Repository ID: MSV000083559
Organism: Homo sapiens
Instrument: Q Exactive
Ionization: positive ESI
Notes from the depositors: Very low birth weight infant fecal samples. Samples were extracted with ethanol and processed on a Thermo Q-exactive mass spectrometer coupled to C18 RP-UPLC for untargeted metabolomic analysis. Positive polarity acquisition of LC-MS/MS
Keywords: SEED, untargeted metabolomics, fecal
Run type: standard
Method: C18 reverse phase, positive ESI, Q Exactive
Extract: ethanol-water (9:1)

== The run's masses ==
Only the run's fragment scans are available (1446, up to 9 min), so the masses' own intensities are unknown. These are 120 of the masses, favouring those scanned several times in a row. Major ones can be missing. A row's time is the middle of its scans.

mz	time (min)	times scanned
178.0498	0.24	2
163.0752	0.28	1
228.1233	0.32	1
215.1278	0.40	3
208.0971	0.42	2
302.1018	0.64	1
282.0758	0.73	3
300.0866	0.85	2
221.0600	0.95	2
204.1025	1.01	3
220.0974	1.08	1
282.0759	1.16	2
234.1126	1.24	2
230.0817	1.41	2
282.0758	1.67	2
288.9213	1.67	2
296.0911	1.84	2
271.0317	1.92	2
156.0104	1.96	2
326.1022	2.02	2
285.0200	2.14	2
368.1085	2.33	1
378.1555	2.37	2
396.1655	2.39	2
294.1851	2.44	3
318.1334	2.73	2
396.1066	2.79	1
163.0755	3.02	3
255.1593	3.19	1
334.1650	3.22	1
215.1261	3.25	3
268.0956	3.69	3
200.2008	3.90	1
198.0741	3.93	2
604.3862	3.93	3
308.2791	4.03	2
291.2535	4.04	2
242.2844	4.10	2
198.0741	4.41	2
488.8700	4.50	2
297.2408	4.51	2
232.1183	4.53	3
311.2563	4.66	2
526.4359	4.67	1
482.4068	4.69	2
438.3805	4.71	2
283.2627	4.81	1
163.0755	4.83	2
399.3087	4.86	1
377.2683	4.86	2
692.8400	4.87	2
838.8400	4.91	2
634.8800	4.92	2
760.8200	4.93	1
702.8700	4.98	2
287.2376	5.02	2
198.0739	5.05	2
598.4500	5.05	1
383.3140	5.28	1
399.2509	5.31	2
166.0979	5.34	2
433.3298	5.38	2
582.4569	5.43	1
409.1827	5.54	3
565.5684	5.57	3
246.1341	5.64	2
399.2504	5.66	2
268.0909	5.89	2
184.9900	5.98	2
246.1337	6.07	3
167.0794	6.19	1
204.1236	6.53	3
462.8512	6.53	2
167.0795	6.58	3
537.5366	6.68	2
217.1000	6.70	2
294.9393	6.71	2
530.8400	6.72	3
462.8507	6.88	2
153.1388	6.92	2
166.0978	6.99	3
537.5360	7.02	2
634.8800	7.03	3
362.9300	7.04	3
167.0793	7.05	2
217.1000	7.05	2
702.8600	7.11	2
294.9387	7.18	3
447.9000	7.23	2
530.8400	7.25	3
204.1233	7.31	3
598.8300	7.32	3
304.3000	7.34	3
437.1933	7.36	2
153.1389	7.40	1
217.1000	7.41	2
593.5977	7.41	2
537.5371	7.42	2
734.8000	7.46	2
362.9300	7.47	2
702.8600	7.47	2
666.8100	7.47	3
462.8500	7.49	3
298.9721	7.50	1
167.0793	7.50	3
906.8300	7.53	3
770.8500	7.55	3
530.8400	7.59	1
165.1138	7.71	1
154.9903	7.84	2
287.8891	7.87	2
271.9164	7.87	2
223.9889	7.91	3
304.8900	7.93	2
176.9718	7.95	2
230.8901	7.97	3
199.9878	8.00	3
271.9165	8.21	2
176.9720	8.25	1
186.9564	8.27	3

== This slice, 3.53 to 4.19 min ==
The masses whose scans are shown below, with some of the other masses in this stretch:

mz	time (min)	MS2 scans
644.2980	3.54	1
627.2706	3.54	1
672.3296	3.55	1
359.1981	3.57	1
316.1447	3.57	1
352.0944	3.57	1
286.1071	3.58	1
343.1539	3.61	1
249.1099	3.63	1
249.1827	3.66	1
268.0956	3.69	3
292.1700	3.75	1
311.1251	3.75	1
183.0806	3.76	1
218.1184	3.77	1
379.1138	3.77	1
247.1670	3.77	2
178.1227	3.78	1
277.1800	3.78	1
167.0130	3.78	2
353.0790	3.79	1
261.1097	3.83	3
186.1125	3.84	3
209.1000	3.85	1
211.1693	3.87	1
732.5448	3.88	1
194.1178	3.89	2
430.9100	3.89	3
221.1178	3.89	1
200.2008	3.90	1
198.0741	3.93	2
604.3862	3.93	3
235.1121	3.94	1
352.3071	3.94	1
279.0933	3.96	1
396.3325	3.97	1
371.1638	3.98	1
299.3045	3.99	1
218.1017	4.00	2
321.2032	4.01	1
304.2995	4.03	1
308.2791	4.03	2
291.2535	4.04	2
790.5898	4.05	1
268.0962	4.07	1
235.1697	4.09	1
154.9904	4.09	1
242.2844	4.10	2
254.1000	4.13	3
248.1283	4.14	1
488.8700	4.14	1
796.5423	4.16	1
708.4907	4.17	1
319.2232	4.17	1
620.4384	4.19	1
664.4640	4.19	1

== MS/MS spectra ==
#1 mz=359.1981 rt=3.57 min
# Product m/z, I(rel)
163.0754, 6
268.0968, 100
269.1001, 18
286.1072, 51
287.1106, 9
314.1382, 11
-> Best ion formula, uncertain: C20H27N2O4+. Some main peaks are unassigned, so the spectrum may be mixed.

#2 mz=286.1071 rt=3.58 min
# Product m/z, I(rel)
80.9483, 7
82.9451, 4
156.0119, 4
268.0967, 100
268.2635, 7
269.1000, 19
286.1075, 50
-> [M+H]+ of C16H15NO4, probably Coumarin 343, O=C(O)c1cc2cc3c4c(c2oc1=O)CCCN4CCC3. Class: Coumarins and derivatives.
Fragment ions:
286.1075 precursor
268.0967 C16H14NO3+ (H2O lost)
Ranked candidates for C16H15NO4 [M+H]+:
Coumarin 343, O=C(O)c1cc2cc3c4c(c2oc1=O)CCCN4CCC3: 74%
other: 26%

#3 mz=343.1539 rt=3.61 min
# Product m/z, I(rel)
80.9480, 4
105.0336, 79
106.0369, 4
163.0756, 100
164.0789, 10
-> [M+H]+ of C20H22O5; best candidate, uncertain: Di(propylene glycol) dibenzoate, CC(COCC(C)OC(=O)c1ccccc1)OC(=O)c1ccccc1. Class: Benzene and substituted derivatives.
Fragment ions:
163.0756 C10H11O2+
105.0336 C7H5O+
Ranked candidates for C20H22O5 [M+H]+:
Di(propylene glycol) dibenzoate, CC(COCC(C)OC(=O)c1ccccc1)OC(=O)c1ccccc1: 60%
2-(2-benzoyloxypropoxy)propyl benzoate, CC(COC(=O)c1ccccc1)OCC(C)OC(=O)c1ccccc1: 11%
3-(3-benzoyloxypropoxy)propyl benzoate, O=C(OCCCOCCCOC(=O)c1ccccc1)c1ccccc1: 10%
2-(1-benzoyloxypropan-2-yloxy)propyl benzoate, CC(COC(=O)c1ccccc1)OC(C)COC(=O)c1ccccc1: 9%
other: 10%

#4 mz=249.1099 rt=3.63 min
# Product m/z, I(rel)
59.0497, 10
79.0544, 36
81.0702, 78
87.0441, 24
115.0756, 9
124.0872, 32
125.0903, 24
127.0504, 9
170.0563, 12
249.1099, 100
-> Best ion formula, uncertain: C12H18NaO4+. A better scan would help confirm this.
Fragment ions:
249.1099 precursor
115.0756 C6H11O2+
87.0441 C4H7O2+
81.0702 C6H9+
79.0544 C6H7+
59.0497 C3H7O+

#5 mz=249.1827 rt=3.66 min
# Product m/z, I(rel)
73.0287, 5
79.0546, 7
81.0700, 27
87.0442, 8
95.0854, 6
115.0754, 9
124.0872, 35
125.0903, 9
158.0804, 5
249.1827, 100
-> Ion C14H26NaO2+, likely [M+Na]+ of C14H26O2; structure open. This ion alone may not settle the call.
Fragment ions:
249.1827 precursor
115.0754 C6H11O2+
95.0854 C7H11+
87.0442 C4H7O2+
81.0700 C6H9+
79.0546 C6H7+
73.0287 C3H5O2+

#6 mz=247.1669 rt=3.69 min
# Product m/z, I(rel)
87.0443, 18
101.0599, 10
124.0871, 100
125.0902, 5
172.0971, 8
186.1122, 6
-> Best ion formula, uncertain: C12H19N6+. The call may need more than this one scan.
Fragment ions:
124.0871 C6H10N3+

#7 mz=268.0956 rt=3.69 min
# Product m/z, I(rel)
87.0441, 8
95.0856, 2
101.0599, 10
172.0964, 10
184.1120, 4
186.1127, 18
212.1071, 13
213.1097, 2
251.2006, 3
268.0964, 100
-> Best ion formula, uncertain: C16H14NO3+. A better scan would help confirm this.

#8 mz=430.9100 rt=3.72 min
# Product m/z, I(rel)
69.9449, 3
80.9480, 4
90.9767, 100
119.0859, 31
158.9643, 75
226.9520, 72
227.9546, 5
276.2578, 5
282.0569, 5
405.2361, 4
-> Likely salt cluster ion.

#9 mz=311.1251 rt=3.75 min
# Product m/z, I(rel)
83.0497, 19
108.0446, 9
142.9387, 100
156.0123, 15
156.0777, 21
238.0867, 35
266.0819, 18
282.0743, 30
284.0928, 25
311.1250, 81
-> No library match. Formula: undetermined.

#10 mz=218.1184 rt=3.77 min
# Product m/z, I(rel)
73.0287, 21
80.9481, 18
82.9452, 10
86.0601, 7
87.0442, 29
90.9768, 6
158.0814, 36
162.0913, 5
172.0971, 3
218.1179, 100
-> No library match. Formula: undetermined. Low-mass fragments fit 87.0442 C4H7O2+, 86.0601 C4H8NO+, 73.0287 C3H5O2+.

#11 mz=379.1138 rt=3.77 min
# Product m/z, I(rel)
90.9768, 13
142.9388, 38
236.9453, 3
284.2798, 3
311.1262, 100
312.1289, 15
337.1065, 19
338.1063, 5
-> Ion C20H20NaO6+, likely [M+Na]+ of C20H20O6; structure open. A better scan would help confirm this.

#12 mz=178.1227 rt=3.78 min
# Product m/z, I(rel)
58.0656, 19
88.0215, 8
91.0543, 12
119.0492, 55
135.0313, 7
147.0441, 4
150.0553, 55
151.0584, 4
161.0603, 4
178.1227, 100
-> Ion C11H16NO+, likely [M+H]+ of C11H15NO; structure open.
Fragment ions:
178.1227 precursor
119.0492 C8H7O+ (C3H9N lost)
91.0543 C7H7+ (C4H9NO lost)
58.0656 C3H8N+

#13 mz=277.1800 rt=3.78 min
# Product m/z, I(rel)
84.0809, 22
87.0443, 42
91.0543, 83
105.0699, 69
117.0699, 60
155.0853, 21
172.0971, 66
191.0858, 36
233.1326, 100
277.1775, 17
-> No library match. Formula: undetermined. Low-mass fragments fit 117.0699 C9H9+, 105.0699 C8H9+, 91.0543 C7H7+, 87.0443 C4H7O2+, 84.0809 C5H10N+.

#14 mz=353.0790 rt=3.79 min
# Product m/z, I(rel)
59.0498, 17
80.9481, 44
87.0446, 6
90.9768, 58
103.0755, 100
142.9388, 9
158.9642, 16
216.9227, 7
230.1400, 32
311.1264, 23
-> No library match. Formula: undetermined. Low-mass fragments fit 87.0446 C4H7O2+, 59.0498 C3H7O+.

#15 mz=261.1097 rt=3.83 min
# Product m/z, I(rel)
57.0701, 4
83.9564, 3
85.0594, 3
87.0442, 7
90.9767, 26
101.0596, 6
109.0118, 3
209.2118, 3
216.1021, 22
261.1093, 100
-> Best ion formula, uncertain: C13H18NaO4+. This ion alone may not settle the call.

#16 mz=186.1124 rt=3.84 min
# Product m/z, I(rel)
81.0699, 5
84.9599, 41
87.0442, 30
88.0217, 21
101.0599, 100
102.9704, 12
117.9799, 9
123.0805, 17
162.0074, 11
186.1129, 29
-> Best ion formula, uncertain: C9H16NO3+.
Fragment ions:
186.1129 precursor
123.0805 C8H11O+ (CH5NO2 lost)
101.0599 C5H9O2+ (C4H7NO lost)
87.0442 C4H7O2+ (C5H9NO lost)
81.0699 C6H9+

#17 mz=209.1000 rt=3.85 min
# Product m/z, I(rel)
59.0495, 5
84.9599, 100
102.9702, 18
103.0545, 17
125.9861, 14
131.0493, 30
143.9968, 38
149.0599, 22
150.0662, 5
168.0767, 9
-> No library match. Formula: undetermined. Low-mass fragments fit 103.0545 C8H7+, 59.0495 C3H7O+.

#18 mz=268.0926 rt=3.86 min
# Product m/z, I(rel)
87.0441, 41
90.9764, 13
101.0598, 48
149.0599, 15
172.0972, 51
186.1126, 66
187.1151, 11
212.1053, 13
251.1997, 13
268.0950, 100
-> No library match. Formula: undetermined. Low-mass fragments fit 87.0441 C4H7O2+.

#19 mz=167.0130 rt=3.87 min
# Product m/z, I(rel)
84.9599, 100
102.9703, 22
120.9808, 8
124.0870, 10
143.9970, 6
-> Likely inorganic or metal-containing ion.

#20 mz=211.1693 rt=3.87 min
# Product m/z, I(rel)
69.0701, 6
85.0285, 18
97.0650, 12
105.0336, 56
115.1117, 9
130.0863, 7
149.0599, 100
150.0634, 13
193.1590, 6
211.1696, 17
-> Ion formula C13H23O2+; adduct and structure open. A better scan would help confirm this. Some main peaks are unassigned, so the spectrum may be mixed.

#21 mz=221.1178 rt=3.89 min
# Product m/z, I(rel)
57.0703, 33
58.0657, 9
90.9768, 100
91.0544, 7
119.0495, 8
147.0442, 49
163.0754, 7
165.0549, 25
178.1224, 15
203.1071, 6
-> Ion C13H17O3+, likely [M+H]+ of C13H16O3; structure open. Some main peaks are unassigned, so the spectrum may be mixed.

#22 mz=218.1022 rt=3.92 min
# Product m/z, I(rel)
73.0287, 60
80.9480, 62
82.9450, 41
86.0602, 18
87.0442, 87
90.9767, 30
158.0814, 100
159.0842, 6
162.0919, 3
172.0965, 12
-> Ion C9H16NO5+, likely [M+H]+ of C9H15NO5; structure open.
Fragment ions:
172.0965 C8H14NO3+ (CH2O2 lost)
158.0814 C7H12NO3+ (C2H4O2 lost)
87.0442 C4H7O2+
86.0602 C4H8NO+
73.0287 C3H5O2+

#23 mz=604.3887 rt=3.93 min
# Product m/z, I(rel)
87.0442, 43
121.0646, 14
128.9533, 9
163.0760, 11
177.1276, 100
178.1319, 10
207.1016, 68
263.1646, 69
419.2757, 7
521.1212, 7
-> [M+NH4]+ of C34H50O8, probably Cc1cc(CCC(=O)OCCOCCOCCOC(=O)CCc2cc(C)c(O)c(C(C)(C)C)c2)cc(C(C)(C)C)c1O. Class: Benzene and substituted derivatives.
Fragment ions:
263.1646 C16H23O3+
207.1016 C12H15O3+
177.1276 C12H17O+
163.0760 C10H11O2+
121.0646 C8H9O+
87.0442 C4H7O2+
Ranked candidates for C34H50O8 [M+NH4]+:
Cc1cc(CCC(=O)OCCOCCOCCOC(=O)CCc2cc(C)c(O)c(C(C)(C)C)c2)cc(C(C)(C)C)c1O: 83%
other: 17%

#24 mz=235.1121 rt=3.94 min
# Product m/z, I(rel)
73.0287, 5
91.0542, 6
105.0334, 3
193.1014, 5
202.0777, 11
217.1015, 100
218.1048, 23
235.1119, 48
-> Ion formula C17H15O+; adduct and structure open.
Fragment ions:
235.1119 precursor
217.1015 C17H13+ (H2O lost)
202.0777 C16H10+•
193.1014 C15H13+ (C2H2O lost)
91.0542 C7H7+

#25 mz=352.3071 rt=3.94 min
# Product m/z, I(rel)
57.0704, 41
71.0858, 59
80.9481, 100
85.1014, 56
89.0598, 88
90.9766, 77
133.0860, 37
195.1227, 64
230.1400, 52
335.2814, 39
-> Ion C18H42NO5+, likely [M+NH4]+ of C18H38O5; structure open. Class: Organooxygen compounds.
Fragment ions:
335.2814 C18H39O5+ (NH3 lost)
195.1227 C8H19O5+
85.1014 C6H13+
71.0858 C5H11+
57.0704 C4H9+
Ranked candidates for C18H38O5 [M+NH4]+:
2-[2-[2-(2-decoxyethoxy)ethoxy]ethoxy]ethanol, CCCCCCCCCCOCCOCCOCCOCCO: 12%
2-[2-[2-[2-(8-methylnonoxy)ethoxy]ethoxy]ethoxy]ethanol, CC(C)CCCCCCCOCCOCCOCCOCCO: 8%
2-[2-[2-[2-(5-methylnonoxy)ethoxy]ethoxy]ethoxy]ethanol, CCCCC(C)CCCCOCCOCCOCCOCCO: 6%
other: 74%

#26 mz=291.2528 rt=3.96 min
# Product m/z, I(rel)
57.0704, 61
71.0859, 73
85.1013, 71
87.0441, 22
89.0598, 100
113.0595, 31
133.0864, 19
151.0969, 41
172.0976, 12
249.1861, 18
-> [M+H]+ of C16H34O4; a weak lead is 2-[2-(2-decoxyethoxy)ethoxy]ethanol, CCCCCCCCCCOCCOCCOCCO or something close to it. Class: Organooxygen compounds.
Fragment ions:
151.0969 C6H15O4+
113.0595 C6H9O2+
87.0441 C4H7O2+
85.1013 C6H13+
71.0859 C5H11+
57.0704 C4H9+

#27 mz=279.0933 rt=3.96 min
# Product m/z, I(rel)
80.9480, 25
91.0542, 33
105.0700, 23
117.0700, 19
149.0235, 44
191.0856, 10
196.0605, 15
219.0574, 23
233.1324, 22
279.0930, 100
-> Ion formula C18H16OP+; adduct and structure open.

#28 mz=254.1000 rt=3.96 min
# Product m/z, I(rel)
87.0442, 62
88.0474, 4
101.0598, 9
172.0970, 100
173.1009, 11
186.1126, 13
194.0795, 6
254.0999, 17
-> [M+Na]+ of C10H17NO5; best candidate, uncertain: 2-[acetyl(2-acetyloxyethyl)amino]ethyl acetate, CC(=O)OCCN(CCOC(C)=O)C(C)=O. Class: Carboxylic acids and derivatives.
Fragment ions:
254.0999 precursor
194.0795 C8H13NNaO3+ (C2H4O2 lost)
186.1126 C9H16NO3+ (CHNaO2 lost)
172.0970 C8H14NO3+ (C2H3NaO2 lost)
101.0598 C5H9O2+
87.0442 C4H7O2+
Ranked candidates for C10H17NO5 [M+Na]+:
2-[acetyl(2-acetyloxyethyl)amino]ethyl acetate, CC(=O)OCCN(CCOC(C)=O)C(C)=O: 65%
other: 35%

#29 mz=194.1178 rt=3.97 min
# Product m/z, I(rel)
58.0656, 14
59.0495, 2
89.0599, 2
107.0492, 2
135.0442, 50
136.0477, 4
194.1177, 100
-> [M]+ of C11H16NO2; a weak lead is (4-carboxyphenyl)methyl-trimethylazanium, C[N+](C)(C)Cc1ccc(C(=O)O)cc1 or something close to it.
Fragment ions:
194.1177 precursor
135.0442 C8H7O2+ (C3H9N lost)
107.0492 C7H7O+ (C4H9NO lost)
58.0656 C3H8N+
Ranked candidates for C11H16NO2 [M]+:
(4-carboxyphenyl)methyl-trimethylazanium, C[N+](C)(C)Cc1ccc(C(=O)O)cc1: 40%
(3-carboxyphenyl)methyl-trimethylazanium, C[N+](C)(C)Cc1cccc(C(=O)O)c1: 6%
other: 54%

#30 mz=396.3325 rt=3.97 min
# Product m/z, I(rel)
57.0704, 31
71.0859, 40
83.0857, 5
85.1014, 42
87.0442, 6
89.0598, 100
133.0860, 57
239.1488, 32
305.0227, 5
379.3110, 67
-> [M+NH4]+ of C20H42O6; a weak lead is 2-[2-[2-[2-(2-decoxyethoxy)ethoxy]ethoxy]ethoxy]ethanol, CCCCCCCCCCOCCOCCOCCOCCOCCO or something close to it. Class: Organooxygen compounds.
Fragment ions:
239.1488 C10H23O6+
133.0860 C6H13O3+
89.0598 C4H9O2+
87.0442 C4H7O2+
85.1014 C6H13+
83.0857 C6H11+
71.0859 C5H11+
57.0704 C4H9+

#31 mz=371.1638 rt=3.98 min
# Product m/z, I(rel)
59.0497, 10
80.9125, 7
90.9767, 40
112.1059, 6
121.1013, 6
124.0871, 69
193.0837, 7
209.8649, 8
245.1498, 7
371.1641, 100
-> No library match. Formula: undetermined. Low-mass fragments fit 121.1013 C9H13+, 59.0497 C3H7O+.

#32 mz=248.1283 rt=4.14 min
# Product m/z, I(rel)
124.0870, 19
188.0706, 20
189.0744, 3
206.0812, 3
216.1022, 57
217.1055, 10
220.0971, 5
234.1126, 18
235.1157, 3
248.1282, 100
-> Ion C14H18NO3+, likely [M+H]+ of C14H17NO3; structure open.
Fragment ions:
248.1282 precursor
234.1126 C13H16NO3+ (CH2 lost)
220.0971 C12H14NO3+ (C2H4 lost)
216.1022 C13H14NO2+ (CH4O lost)
206.0812 C11H12NO3+ (C3H6 lost)
188.0706 C11H10NO2+ (C3H8O lost)

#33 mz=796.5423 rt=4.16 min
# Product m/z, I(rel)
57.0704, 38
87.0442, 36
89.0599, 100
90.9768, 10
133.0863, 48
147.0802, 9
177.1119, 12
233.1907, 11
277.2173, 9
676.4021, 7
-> Ion C40H78NO14+, likely [M+NH4]+ of C40H74O14; structure open. Class: Benzene and substituted derivatives.
Fragment ions:
277.2173 C18H29O2+
233.1907 C16H25O+
177.1119 C8H17O4+
147.0802 C10H11O+
133.0863 C6H13O3+
89.0599 C4H9O2+
87.0442 C4H7O2+
57.0704 C4H9+
Ranked candidates for C40H74O14 [M+NH4]+:
Triton X-100.13, CC(C)(C)CC(C)(C)c1ccc(OCCOCCOCCOCCOCCOCCOCCOCCOCCOCCOCCOCCOCCO)cc1: 48%
CCCCCCCCc1ccc(OCCOCCOCCOCCOCCOCCOCCOCCOCCOCCOCCOCCOCCO)cc1: 15%
other: 37%

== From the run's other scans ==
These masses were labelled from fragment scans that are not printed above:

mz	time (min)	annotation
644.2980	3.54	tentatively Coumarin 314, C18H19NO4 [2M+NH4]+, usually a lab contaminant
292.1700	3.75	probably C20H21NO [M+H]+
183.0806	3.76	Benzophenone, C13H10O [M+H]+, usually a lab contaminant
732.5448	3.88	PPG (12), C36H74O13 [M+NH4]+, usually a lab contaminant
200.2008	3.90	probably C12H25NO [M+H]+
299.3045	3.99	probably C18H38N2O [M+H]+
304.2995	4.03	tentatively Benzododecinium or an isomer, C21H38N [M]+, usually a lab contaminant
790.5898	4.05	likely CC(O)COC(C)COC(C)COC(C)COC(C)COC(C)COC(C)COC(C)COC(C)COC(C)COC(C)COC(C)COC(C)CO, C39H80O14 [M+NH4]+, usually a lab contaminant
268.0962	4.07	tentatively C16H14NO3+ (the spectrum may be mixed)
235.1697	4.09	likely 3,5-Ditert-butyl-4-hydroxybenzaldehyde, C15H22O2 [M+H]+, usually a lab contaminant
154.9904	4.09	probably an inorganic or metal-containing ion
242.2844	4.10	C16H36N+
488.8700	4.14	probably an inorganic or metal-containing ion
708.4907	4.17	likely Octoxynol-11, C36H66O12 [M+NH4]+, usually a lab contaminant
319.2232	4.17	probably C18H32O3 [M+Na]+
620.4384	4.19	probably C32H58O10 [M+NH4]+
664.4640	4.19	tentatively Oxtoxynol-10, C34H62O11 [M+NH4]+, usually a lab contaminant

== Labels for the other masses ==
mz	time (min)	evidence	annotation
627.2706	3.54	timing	probably [2M+H]+ of the molecule that gives 644.2980 (tentatively Coumarin 314), usually a lab contaminant
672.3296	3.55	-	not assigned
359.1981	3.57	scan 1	tentatively C20H27N2O4+ (the spectrum may be mixed)
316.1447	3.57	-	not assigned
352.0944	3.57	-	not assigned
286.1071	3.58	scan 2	likely Coumarin 343, C16H15NO4 [M+H]+, usually a lab contaminant
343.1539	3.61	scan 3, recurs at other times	tentatively Di(propylene glycol) dibenzoate, C20H22O5 [M+H]+, usually a lab contaminant (perhaps background, or a peak's tail)
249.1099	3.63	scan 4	tentatively C12H18NaO4+
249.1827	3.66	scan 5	probably C14H26O2 [M+Na]+
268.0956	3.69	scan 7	tentatively C16H14NO3+
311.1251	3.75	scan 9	not assigned
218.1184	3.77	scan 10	not assigned
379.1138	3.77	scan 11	probably C20H20O6 [M+Na]+
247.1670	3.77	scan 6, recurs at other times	tentatively C12H19N6+ (perhaps background, or a peak's tail)
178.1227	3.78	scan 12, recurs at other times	probably C11H15NO [M+H]+ (perhaps background, or a peak's tail)
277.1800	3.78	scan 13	not assigned
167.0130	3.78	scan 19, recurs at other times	probably an inorganic or metal-containing ion (perhaps background, or a peak's tail)
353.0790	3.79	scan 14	not assigned
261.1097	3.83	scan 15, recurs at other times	tentatively C13H18NaO4+ (perhaps background, or a peak's tail)
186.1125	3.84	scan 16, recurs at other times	tentatively C9H16NO3+ (perhaps background, or a peak's tail)
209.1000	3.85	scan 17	not assigned
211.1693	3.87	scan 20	probably C13H23O2+ (the spectrum may be mixed)
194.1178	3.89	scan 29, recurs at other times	tentatively (4-carboxyphenyl)methyl-trimethylazanium or an isomer, C11H16NO2 [M]+, usually a lab contaminant (perhaps background, or a peak's tail)
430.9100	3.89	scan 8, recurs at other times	probably a salt cluster ion (perhaps background, or a peak's tail)
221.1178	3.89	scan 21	probably C13H16O3 [M+H]+ (the spectrum may be mixed)
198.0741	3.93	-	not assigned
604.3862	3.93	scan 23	likely Cc1cc(CCC(=O)OCCOCCOCCOC(=O)CCc2cc(C)c(O)c(C(C)(C)C)c2)cc(C(C)(C)C)c1O, C34H50O8 [M+NH4]+, usually a lab contaminant
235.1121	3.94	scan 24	C17H15O+
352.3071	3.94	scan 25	probably C18H38O5 [M+NH4]+
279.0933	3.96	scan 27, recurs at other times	probably C18H16OP+ (perhaps background, or a peak's tail)
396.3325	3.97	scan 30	tentatively 2-[2-[2-[2-(2-decoxyethoxy)ethoxy]ethoxy]ethoxy]ethanol or an isomer, C20H42O6 [M+NH4]+, usually a lab contaminant
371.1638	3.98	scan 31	not assigned
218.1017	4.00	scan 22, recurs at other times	probably C9H15NO5 [M+H]+ (perhaps background, or a peak's tail)
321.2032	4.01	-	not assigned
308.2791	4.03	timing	probably [M+NH4]+ of the molecule that gives 291.2535 (tentatively 2-[2-(2-decoxyethoxy)ethoxy]ethanol or an isomer), usually a lab contaminant
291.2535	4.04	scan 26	tentatively 2-[2-(2-decoxyethoxy)ethoxy]ethanol or an isomer, C16H34O4 [M+H]+, usually a lab contaminant
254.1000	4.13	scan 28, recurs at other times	tentatively 2-[acetyl(2-acetyloxyethyl)amino]ethyl acetate, C10H17NO5 [M+Na]+, usually a lab contaminant (perhaps background, or a peak's tail)
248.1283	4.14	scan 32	probably C14H17NO3 [M+H]+
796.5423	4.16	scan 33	probably C40H74O14 [M+NH4]+

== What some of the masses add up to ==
- At 3.54 min, 2 masses probably come from one molecule, tentatively Coumarin 314 (C18H19NO4), usually a lab contaminant: 644.2980 [2M+NH4]+ and 627.2706 [2M+H]+.
- At 4.04 min, 2 masses probably come from one molecule, tentatively 2-[2-(2-decoxyethoxy)ethoxy]ethanol or an isomer (C16H34O4), usually a lab contaminant: 291.2535 [M+H]+ and 308.2791 [M+NH4]+.